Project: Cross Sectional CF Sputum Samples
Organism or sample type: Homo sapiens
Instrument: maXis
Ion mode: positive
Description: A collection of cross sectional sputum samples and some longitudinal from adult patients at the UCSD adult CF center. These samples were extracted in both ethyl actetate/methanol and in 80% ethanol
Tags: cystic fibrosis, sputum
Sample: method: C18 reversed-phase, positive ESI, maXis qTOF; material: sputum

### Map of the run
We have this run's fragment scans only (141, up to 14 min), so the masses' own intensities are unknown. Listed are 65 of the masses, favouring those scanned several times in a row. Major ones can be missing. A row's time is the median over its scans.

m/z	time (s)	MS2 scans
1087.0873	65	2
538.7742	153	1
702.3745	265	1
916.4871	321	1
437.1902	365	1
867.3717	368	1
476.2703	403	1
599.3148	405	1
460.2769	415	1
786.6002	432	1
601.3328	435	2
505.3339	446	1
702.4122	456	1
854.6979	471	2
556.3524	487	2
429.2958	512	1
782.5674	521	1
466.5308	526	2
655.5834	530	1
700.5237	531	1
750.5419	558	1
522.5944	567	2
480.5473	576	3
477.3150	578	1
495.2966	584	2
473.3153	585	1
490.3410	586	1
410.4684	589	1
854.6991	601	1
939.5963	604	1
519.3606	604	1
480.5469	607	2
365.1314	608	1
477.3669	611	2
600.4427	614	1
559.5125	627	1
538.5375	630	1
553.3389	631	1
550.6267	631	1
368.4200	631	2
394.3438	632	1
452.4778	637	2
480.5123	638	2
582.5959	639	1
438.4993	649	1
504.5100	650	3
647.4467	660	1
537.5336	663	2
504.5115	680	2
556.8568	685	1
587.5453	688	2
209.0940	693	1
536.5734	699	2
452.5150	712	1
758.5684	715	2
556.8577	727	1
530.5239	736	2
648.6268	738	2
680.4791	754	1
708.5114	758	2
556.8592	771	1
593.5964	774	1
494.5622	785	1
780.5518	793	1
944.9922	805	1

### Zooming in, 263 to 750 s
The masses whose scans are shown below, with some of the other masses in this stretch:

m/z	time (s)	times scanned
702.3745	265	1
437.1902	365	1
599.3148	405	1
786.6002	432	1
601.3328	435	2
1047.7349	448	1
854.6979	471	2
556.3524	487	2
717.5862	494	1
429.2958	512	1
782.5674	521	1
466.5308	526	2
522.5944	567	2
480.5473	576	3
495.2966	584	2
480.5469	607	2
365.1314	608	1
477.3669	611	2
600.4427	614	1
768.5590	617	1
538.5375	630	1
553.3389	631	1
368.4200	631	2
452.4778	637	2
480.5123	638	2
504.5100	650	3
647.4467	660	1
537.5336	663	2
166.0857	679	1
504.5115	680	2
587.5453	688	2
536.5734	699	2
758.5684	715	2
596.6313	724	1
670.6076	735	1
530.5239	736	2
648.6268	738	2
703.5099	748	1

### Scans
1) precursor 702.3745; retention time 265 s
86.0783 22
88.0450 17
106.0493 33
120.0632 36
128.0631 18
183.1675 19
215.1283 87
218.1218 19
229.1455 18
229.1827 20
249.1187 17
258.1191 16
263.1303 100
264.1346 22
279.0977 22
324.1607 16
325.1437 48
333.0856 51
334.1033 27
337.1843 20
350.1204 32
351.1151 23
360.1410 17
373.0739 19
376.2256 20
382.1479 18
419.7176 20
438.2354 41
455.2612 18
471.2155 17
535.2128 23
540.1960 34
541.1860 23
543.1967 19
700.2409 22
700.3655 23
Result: Small ions: 106.0493 C3H8NO3+.

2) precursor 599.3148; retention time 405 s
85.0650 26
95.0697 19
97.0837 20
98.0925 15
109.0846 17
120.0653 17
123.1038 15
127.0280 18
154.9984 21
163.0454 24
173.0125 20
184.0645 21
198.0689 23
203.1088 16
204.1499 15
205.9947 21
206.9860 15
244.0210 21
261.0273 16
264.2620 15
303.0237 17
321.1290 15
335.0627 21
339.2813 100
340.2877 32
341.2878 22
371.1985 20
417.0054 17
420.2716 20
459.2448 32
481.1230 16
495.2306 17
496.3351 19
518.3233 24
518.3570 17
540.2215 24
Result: Tentative composition C27H52O12P+. This scan alone may not settle the call.

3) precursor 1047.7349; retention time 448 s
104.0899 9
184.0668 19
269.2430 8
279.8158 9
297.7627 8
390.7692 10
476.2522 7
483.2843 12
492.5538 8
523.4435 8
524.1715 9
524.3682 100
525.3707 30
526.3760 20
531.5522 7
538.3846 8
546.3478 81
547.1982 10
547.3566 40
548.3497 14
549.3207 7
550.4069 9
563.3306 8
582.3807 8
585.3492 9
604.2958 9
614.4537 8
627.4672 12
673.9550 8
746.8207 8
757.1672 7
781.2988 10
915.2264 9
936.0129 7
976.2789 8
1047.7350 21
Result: The ion is C52H109N2O14P2+. This scan alone may not settle the call. Some main peaks are unassigned, so the spectrum may be mixed.

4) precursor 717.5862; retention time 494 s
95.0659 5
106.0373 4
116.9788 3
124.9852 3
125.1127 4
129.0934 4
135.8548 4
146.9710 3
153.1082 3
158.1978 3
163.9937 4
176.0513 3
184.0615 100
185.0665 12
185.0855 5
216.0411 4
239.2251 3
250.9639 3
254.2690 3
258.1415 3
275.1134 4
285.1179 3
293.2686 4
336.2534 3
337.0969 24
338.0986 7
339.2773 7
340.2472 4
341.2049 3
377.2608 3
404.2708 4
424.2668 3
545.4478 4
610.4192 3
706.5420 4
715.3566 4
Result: Tentative composition C40H82N2O6P+. This scan alone may not settle the call.

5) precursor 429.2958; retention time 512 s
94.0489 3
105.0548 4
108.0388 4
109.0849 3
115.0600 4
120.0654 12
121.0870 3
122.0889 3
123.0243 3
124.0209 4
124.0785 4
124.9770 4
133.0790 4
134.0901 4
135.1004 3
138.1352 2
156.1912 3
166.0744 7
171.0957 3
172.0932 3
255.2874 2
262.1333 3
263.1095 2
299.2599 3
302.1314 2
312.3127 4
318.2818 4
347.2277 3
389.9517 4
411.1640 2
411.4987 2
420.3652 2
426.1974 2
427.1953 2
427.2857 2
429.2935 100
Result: Small ions: 135.1004 C6H15O3+, 120.0654 C4H10NO3+, 105.0548 C4H9O3+.

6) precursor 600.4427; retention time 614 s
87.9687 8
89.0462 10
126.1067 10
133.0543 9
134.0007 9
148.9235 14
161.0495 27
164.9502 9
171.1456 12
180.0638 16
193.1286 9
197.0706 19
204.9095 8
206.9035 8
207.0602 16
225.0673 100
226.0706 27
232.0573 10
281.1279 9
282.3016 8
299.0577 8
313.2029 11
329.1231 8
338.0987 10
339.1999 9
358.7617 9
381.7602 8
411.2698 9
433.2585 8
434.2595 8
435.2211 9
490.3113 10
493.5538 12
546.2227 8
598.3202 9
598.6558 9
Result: Tentative composition C33H62NO8+. This scan alone may not settle the call. Some main peaks are unassigned, so the spectrum may be mixed.

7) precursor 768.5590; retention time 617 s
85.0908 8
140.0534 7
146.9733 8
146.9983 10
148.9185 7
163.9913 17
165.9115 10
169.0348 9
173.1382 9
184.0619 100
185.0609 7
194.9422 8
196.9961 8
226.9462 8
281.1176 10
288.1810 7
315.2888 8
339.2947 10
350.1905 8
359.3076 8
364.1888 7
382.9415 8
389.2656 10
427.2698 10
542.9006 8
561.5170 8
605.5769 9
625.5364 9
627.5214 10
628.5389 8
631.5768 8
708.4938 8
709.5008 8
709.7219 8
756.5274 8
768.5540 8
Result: Tentative composition C43H78NO10+.

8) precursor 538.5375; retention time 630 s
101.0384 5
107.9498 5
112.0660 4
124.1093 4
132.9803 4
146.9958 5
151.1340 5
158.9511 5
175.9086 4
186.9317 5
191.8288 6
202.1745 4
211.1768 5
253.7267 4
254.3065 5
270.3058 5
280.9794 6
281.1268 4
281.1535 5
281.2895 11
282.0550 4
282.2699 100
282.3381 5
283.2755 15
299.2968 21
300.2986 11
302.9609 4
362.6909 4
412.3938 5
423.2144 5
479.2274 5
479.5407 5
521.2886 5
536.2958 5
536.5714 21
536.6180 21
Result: Tentative composition C34H69N2O2+. What was isolated is the M+1 isotope of that ion.

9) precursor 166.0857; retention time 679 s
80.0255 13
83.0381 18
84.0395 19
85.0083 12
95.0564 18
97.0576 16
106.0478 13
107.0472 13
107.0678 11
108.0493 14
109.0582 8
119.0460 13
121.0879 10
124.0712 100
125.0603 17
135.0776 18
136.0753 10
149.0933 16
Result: The ion is C9H12NO2+. Some main peaks are unassigned, so the spectrum may be mixed.

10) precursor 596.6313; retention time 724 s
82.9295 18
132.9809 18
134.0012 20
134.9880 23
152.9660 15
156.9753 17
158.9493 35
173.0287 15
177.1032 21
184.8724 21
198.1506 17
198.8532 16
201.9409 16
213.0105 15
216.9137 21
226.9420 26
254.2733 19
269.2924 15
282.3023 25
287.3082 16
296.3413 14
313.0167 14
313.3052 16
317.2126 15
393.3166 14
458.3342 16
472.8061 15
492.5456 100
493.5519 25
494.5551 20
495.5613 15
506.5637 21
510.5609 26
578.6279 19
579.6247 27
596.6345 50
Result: Tentative composition C39H82NO2+. Some main peaks are unassigned, so the spectrum may be mixed.

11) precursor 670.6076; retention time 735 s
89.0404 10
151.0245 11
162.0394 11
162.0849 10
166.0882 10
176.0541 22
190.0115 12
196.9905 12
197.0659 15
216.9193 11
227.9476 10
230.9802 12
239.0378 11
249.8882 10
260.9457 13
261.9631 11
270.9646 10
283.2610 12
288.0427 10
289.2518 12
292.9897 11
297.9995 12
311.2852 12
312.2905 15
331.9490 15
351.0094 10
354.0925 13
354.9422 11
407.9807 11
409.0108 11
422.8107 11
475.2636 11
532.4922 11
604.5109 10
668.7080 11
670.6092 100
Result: Tentative composition C42H81NNaO3+. Another ion of the same compound would help confirm this. Some main peaks are unassigned, so the spectrum may be mixed.

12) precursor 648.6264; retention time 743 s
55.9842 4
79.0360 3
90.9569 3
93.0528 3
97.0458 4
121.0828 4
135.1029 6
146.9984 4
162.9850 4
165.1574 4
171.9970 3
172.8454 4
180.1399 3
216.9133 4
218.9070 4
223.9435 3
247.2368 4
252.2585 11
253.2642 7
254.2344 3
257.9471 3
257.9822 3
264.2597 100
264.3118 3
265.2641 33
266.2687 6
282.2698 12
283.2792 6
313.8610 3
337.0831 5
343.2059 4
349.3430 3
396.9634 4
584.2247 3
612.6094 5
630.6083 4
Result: Tentative composition C42H82NO3+. This scan alone may not settle the call. Some main peaks are unassigned, so the spectrum may be mixed.

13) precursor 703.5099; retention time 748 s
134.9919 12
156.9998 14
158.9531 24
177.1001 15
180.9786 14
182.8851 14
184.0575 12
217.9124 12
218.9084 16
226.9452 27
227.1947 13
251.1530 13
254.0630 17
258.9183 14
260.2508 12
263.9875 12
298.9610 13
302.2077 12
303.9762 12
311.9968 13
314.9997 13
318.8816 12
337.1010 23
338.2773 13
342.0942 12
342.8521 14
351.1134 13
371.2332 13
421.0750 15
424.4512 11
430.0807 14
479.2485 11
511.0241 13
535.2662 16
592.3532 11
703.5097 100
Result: Tentative composition C40H72NaO8+. Another ion of the same compound would help confirm this. Some main peaks are unassigned, so the spectrum may be mixed.

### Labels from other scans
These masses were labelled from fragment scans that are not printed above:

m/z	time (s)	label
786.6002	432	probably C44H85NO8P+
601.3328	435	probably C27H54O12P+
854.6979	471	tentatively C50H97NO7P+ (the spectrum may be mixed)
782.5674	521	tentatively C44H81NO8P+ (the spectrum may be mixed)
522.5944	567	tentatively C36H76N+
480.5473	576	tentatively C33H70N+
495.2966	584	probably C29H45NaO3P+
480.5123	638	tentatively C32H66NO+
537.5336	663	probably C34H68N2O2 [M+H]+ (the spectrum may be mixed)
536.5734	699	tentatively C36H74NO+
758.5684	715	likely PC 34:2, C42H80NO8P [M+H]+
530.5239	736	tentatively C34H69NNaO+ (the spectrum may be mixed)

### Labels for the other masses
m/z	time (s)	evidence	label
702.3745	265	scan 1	no label
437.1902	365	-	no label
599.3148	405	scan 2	tentatively C27H52O12P+
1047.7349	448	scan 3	probably C52H109N2O14P2+ (the spectrum may be mixed)
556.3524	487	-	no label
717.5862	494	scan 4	tentatively C40H82N2O6P+
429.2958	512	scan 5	no label
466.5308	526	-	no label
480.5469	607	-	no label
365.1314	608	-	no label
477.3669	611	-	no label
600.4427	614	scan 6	tentatively C33H62NO8+ (the spectrum may be mixed)
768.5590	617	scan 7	tentatively C43H78NO10+
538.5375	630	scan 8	perhaps an isotope peak of C34H69N2O2+
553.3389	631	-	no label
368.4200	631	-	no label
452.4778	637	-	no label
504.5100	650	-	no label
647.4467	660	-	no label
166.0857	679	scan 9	probably C9H12NO2+ (the spectrum may be mixed)
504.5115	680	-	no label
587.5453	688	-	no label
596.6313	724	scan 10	tentatively C39H82NO2+ (the spectrum may be mixed)
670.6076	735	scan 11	tentatively C42H81NNaO3+ (the spectrum may be mixed)
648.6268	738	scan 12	tentatively C42H82NO3+ (the spectrum may be mixed)
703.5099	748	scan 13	tentatively C40H72NaO8+ (the spectrum may be mixed)